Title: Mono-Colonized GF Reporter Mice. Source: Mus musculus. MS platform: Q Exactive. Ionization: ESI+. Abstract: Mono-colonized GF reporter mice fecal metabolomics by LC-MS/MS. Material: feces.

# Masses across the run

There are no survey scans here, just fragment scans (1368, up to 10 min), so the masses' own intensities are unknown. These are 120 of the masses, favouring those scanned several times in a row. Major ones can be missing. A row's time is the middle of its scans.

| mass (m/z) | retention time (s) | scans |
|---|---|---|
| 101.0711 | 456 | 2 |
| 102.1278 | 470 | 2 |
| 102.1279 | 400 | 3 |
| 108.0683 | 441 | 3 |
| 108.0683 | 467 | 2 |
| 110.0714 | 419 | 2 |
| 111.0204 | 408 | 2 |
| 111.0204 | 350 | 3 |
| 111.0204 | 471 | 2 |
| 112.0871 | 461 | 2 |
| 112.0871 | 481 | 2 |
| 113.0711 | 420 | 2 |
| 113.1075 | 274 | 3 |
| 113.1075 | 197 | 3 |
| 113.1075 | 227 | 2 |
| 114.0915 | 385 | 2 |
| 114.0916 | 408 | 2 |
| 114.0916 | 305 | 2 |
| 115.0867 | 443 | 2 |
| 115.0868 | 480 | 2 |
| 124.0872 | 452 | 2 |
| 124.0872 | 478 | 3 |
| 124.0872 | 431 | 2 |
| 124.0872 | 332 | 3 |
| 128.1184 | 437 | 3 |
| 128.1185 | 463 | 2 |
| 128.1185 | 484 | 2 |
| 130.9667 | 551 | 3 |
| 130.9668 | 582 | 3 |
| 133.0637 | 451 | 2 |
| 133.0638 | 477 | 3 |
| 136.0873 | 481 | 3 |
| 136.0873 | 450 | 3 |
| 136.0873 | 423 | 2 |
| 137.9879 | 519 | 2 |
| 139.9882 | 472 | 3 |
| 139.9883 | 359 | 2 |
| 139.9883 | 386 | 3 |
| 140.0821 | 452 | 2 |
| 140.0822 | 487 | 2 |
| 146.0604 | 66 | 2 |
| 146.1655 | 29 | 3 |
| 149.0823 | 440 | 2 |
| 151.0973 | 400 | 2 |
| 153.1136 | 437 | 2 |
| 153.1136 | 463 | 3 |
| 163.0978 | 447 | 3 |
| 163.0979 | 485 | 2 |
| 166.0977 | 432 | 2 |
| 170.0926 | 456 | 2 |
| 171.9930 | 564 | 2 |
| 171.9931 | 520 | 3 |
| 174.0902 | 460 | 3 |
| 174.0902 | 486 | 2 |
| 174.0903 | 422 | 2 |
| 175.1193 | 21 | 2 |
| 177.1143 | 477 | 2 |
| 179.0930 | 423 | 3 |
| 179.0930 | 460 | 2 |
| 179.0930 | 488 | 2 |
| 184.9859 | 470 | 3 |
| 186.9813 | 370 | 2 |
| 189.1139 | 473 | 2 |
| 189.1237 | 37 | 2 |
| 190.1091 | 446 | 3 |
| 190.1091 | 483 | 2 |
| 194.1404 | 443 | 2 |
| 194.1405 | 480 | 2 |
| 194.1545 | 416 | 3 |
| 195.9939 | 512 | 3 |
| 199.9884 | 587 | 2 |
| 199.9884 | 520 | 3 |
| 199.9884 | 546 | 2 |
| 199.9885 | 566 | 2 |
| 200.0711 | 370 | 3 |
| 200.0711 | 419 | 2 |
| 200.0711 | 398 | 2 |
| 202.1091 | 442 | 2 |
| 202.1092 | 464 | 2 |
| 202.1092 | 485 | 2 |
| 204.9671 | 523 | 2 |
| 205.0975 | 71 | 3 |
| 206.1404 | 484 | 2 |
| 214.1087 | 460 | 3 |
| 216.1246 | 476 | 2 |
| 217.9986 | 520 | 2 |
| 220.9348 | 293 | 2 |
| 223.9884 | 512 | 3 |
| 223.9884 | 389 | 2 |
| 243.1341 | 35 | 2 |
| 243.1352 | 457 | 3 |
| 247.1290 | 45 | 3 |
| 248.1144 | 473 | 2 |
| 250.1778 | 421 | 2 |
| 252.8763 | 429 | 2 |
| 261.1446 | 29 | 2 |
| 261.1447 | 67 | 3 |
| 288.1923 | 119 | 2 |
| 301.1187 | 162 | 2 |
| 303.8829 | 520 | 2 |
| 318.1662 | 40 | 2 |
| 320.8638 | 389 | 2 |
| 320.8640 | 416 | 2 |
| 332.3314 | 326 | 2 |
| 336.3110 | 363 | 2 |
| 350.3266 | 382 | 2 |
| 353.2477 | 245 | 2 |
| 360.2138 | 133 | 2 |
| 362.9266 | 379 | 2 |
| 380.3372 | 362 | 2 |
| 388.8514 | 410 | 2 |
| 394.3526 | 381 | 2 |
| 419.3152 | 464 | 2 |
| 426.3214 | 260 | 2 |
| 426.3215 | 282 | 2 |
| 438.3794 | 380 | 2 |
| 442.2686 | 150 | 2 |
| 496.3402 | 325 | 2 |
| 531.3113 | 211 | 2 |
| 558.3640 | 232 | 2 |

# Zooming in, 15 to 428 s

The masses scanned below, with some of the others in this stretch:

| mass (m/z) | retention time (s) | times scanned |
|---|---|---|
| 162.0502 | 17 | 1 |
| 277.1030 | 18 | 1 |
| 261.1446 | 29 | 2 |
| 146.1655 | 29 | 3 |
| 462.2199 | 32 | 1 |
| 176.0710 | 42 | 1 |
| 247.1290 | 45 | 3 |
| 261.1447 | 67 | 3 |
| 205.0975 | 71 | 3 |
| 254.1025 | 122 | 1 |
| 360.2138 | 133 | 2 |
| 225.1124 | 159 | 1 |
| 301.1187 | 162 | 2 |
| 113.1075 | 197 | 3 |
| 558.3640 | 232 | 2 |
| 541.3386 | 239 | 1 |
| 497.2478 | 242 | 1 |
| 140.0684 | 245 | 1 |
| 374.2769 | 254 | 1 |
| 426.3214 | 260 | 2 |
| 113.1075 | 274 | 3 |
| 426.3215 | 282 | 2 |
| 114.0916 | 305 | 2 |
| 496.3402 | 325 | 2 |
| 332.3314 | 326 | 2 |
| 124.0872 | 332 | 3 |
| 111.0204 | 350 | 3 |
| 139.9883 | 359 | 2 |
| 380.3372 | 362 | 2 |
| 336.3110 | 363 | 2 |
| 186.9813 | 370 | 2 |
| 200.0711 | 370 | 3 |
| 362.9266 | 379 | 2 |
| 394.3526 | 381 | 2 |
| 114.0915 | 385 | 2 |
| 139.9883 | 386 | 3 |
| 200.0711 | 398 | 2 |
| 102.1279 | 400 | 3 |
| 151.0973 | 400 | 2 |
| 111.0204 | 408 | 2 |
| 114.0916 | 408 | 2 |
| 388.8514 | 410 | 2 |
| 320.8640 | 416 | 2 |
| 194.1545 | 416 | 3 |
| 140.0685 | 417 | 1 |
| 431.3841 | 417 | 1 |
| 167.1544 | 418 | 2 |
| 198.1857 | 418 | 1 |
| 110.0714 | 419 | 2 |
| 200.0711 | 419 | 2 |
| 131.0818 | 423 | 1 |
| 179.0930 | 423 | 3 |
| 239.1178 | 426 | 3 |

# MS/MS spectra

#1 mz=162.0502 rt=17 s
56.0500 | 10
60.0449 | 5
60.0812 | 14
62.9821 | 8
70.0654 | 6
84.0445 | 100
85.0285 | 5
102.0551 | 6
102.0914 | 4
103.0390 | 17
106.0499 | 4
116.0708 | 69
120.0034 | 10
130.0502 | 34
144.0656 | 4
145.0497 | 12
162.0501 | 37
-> Losses from the precursor: C3H6 to 120.0034. Small ions: 84.0445 C4H6NO+, 60.0449 C2H6NO+. Commonly read as 84.0445 (glutamate or glutamine fragment), though other structures fit.

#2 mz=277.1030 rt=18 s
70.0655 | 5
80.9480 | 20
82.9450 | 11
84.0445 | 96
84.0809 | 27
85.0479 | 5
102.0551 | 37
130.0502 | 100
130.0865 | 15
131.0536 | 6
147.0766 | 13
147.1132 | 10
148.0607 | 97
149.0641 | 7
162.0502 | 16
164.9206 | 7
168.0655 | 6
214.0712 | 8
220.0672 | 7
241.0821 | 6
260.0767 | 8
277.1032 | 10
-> [M+H]+ of C10H16N2O7, probably .gamma.-Glutamyl-L-glutamic Acid, NC(CCC(=O)NC(CCC(=O)O)C(=O)O)C(=O)O. (p = 0.79).
Fragment ions: 70.0655 C4H8N+ | 84.0445 C4H6NO+ | 84.0809 C5H10N+ | 102.0551 C4H8NO2+ (piece *CCC(N)C(=O)O) | 130.0502 C5H8NO3+ (piece *C(=O)CCC(N)C(=O)O) | 130.0865 C6H12NO2+ | 147.0766 C5H11N2O3+ (piece *NC(=O)CCC(N)C(=O)O) | 147.1132 C6H15N2O2+ | 148.0607 C5H10NO4+ (piece *NC(CCC(=O)O)C(=O)O) | 168.0655 C8H10NO3+ | 214.0712 C9H12NO5+ | 241.0821 C10H13N2O5+ | 260.0767 C10H14NO7+ | 277.1032 C10H17N2O7+ precursor
Possible structures for C10H16N2O7 [M+H]+ (probability): .gamma.-Glutamyl-L-glutamic Acid, NC(CCC(=O)NC(CCC(=O)O)C(=O)O)C(=O)O (0.79) | Glu-glu, NC(CCC(=O)O)C(=O)NC(CCC(=O)O)C(=O)O (0.05) | something else (0.16)

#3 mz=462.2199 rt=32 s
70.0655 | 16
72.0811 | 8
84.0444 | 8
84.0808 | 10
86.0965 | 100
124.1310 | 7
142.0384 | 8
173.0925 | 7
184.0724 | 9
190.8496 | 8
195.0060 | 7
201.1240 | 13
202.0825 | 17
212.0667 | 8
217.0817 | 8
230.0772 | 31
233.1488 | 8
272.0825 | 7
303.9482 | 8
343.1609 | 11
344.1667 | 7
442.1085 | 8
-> Small ions: 173.0925 C7H13N2O3+, 86.0965 C5H12N+, 84.0808 C5H10N+, 84.0444 C4H6NO+, 72.0811 C4H10N+, 70.0655 C4H8N+. Commonly read as 70.0655 (proline immonium), though other structures fit.

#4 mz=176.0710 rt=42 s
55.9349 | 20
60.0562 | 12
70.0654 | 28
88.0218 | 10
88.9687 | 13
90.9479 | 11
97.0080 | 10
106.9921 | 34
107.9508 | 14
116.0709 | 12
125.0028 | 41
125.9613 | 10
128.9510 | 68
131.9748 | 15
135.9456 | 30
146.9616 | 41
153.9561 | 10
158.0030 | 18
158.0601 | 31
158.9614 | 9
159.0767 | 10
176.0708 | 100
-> Tentative composition C10H10NO2+. This spectrum alone may not be enough to confirm it. Much of the strong signal is not assigned to this ion.

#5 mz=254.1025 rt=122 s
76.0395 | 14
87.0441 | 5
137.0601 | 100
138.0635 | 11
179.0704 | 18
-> Tentative composition C12H16NO5+. This ion alone may not settle the call. (p = 0.76).
Fragment ions: 76.0395 C2H6NO2+ | 87.0441 C4H7O2+ | 137.0601 C8H9O2+ | 179.0704 C10H11O3+

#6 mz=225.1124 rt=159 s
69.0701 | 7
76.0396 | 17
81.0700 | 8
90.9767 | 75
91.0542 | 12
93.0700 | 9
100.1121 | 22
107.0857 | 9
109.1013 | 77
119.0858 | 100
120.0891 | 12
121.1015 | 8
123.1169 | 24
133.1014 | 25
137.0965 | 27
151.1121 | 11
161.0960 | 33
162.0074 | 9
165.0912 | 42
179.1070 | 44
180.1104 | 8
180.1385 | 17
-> C12H17O4+; most likely C12H16O4 as [M+H]+. No structure assigned. (p = 0.82).
Fragment ions: 69.0701 C5H9+ | 81.0700 C6H9+ | 91.0542 C7H7+ | 93.0700 C7H9+ | 107.0857 C8H11+ | 109.1013 C8H13+ | 119.0858 C9H11+ | 121.1015 C9H13+ | 123.1169 C9H15+ | 133.1014 C10H13+ | 137.0965 C9H13O+ | 151.1121 C10H15O+ | 161.0960 C11H13O+ | 165.0912 C10H13O2+ | 179.1070 C11H15O2+

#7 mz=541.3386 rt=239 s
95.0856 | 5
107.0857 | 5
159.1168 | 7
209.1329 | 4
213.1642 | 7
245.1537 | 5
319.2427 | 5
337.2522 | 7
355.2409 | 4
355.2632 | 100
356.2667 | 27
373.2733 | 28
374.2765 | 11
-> C29H49O9+; most likely C29H48O9 as [M+H]+. No structure assigned. Much of the strong signal is not assigned to this ion.

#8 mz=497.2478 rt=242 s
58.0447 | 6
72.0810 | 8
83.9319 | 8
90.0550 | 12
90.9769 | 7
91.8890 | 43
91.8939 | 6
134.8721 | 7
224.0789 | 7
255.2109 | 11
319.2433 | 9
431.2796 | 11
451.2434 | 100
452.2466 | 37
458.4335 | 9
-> Losses from the precursor: CH2O2 to 451.2434. Small ions: 90.0550 C3H8NO2+, 72.0810 C4H10N+.

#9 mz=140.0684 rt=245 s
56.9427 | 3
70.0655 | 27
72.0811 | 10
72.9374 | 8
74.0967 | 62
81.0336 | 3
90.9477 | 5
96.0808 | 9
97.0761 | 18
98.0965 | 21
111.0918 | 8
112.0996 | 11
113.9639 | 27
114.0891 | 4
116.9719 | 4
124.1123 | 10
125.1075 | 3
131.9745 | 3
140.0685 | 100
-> Small ions: 72.0811 C4H10N+, 70.0655 C4H8N+. Commonly read as 70.0655 (proline immonium), though other structures fit.

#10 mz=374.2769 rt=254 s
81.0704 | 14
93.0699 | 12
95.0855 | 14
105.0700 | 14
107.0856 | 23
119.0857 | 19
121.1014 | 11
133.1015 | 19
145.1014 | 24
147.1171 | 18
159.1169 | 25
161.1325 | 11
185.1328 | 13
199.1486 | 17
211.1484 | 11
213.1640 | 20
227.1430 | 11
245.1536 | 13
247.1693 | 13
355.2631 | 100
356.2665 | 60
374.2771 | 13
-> [M+H-2H2O]+ of C24H40O5; a weak lead is cholic acid, CC(CCC(=O)O)C1CCC2C3C(O)CC4CC(O)CCC4(C)C3CC(O)C12C or something close to it. What was isolated is the M+1 isotope of that ion. (p = 0.51)

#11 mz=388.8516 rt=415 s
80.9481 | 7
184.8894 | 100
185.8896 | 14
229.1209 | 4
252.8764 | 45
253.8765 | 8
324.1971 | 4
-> Reads as inorganic or metal-containing ion. (p = 0.80)

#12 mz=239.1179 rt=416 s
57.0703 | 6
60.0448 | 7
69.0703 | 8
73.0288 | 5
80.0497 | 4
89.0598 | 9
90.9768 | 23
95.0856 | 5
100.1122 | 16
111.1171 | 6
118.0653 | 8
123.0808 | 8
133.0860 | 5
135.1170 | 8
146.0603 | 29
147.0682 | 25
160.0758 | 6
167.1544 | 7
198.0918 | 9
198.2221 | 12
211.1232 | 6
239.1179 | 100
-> C15H15N2O+; most likely C15H14N2O as [M+H]+. No structure assigned. This scan alone may not settle the call. (p = 0.86).
Fragment ions: 57.0703 C4H9+ | 60.0448 C2H6NO+ | 69.0703 C5H9+ | 80.0497 C5H6N+ | 95.0856 C7H11+ | 118.0653 C8H8N+ | 123.0808 C8H11O+ | 146.0603 C9H8NO+ | 147.0682 C9H9NO+• | 160.0758 C10H10NO+ | 198.0918 C13H12NO+ | 211.1232 C14H15N2+ | 239.1179 C15H15N2O+ precursor
Possible structures for C15H14N2O [M+H]+ (probability): 1-methyl-3-(pyridin-4-ylmethyl)-3H-indol-2-one, CN1C(=O)C(Cc2ccncc2)c2ccccc21 (0.09) | 1-methyl-3-(pyridin-3-ylmethyl)-3H-indol-2-one, CN1C(=O)C(Cc2cccnc2)c2ccccc21 (0.03) | something else (0.88)

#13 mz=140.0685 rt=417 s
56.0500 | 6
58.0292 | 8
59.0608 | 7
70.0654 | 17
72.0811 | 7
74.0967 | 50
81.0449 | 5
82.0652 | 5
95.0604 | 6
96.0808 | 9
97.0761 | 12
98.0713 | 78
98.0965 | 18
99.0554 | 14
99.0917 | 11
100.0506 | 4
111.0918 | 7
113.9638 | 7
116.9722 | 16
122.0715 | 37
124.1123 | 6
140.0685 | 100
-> Small ions: 100.0506 C3H6N3O+, 99.0554 C4H7N2O+, 98.0713 C4H8N3+, 95.0604 C5H7N2+, 81.0449 C4H5N2+, 72.0811 C4H10N+, 70.0654 C4H8N+, 59.0608 C2H7N2+, 58.0292 C2H4NO+, 56.0500 C3H6N+. Commonly read as 70.0654 (proline immonium), though other structures fit.

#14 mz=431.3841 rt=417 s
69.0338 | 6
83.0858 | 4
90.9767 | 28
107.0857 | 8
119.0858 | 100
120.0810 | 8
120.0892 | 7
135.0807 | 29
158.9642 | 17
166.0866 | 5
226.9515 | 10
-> Tentative composition C24H51N2O4+. This ion alone may not settle the call. (p = 0.67).
Fragment ions: 69.0338 C4H5O+ | 83.0858 C6H11+ | 107.0857 C8H11+ | 119.0858 C9H11+ | 120.0810 C8H10N+ | 135.0807 C9H11O+ | 166.0866 C9H12NO2+

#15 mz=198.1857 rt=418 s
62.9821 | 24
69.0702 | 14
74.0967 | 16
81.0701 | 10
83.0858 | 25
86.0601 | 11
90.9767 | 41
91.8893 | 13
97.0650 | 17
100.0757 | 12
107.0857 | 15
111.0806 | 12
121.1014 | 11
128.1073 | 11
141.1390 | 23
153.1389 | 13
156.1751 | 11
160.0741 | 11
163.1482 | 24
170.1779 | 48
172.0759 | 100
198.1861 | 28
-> C12H24NO+; most likely C12H23NO as [M+H]+. No structure assigned. Much of the strong signal is not assigned to this ion.

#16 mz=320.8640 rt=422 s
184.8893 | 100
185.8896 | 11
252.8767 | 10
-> Reads as inorganic or metal-containing ion. (p = 0.80)

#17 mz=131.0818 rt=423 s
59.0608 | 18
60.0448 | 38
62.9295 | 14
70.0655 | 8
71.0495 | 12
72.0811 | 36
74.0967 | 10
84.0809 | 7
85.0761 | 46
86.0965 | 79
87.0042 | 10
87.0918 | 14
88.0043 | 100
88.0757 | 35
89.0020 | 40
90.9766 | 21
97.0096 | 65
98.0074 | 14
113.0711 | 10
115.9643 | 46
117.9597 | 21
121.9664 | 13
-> C5H11N2O2+; most likely C5H10N2O2 as [M+H]+. No structure assigned. Much of the strong signal is not assigned to this ion.

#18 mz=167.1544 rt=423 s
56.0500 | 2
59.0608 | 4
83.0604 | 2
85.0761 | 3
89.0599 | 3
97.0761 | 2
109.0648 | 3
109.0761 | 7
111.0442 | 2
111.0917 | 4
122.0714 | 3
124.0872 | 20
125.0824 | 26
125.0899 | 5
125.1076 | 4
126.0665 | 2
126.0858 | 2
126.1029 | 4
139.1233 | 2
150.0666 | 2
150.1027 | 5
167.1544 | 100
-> Tentative composition C10H19N2+. This spectrum alone may not be enough to confirm it.

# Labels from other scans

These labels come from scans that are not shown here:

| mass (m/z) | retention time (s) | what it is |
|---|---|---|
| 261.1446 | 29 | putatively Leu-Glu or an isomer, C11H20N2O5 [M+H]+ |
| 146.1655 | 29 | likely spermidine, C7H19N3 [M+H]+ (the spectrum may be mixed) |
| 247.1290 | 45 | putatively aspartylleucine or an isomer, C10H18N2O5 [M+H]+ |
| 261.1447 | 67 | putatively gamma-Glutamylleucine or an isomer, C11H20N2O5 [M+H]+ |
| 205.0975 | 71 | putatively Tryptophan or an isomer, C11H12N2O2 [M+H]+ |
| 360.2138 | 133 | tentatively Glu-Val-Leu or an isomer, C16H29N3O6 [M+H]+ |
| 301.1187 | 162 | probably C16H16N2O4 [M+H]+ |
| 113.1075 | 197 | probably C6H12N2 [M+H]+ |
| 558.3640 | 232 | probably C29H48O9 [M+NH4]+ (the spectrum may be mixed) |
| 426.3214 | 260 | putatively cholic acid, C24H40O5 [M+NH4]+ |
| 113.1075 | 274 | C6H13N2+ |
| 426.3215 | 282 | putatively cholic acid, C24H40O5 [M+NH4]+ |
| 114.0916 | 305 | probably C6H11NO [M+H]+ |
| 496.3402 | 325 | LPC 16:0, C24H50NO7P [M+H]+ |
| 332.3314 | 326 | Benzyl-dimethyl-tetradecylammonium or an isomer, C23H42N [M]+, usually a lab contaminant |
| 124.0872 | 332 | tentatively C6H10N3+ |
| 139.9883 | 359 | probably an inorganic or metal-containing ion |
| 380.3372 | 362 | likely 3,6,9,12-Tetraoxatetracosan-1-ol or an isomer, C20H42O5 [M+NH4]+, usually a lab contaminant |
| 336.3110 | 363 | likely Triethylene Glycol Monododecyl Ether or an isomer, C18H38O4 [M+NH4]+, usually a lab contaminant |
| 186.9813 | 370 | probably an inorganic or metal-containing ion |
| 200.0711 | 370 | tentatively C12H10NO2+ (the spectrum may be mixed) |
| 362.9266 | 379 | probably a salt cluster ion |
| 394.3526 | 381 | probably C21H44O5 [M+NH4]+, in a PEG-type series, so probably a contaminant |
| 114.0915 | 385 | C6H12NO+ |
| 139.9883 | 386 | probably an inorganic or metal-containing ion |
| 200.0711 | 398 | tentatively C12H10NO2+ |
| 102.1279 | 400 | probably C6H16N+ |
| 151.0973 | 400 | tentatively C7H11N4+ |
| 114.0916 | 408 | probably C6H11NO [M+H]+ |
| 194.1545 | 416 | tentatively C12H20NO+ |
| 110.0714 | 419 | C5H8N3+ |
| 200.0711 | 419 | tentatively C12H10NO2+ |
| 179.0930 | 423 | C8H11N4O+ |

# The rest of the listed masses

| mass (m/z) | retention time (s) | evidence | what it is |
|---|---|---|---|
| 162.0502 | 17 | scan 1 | unknown |
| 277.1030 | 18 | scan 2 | likely .gamma.-Glutamyl-L-glutamic Acid, C10H16N2O7 [M+H]+ |
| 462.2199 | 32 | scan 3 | unknown |
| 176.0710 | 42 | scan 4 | tentatively C10H10NO2+ (the spectrum may be mixed) |
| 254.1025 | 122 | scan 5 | tentatively C12H16NO5+ |
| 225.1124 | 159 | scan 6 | probably C12H16O4 [M+H]+ |
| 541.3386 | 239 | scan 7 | probably C29H48O9 [M+H]+ (the spectrum may be mixed) |
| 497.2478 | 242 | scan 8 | unknown |
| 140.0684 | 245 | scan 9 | unknown |
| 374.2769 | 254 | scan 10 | perhaps an isotope peak of C24H37O3+ |
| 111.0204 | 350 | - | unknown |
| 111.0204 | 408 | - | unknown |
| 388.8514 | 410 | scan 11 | probably an inorganic or metal-containing ion |
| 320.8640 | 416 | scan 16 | probably an inorganic or metal-containing ion |
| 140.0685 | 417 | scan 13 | unknown |
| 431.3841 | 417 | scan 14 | tentatively C24H51N2O4+ |
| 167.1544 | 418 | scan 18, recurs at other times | tentatively C10H19N2+ (perhaps background, or a peak's tail) |
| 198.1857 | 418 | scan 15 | probably C12H23NO [M+H]+ (the spectrum may be mixed) |
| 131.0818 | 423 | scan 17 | probably C5H10N2O2 [M+H]+ (the spectrum may be mixed) |
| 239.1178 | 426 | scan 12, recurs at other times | probably C15H14N2O [M+H]+ (perhaps background, or a peak's tail) |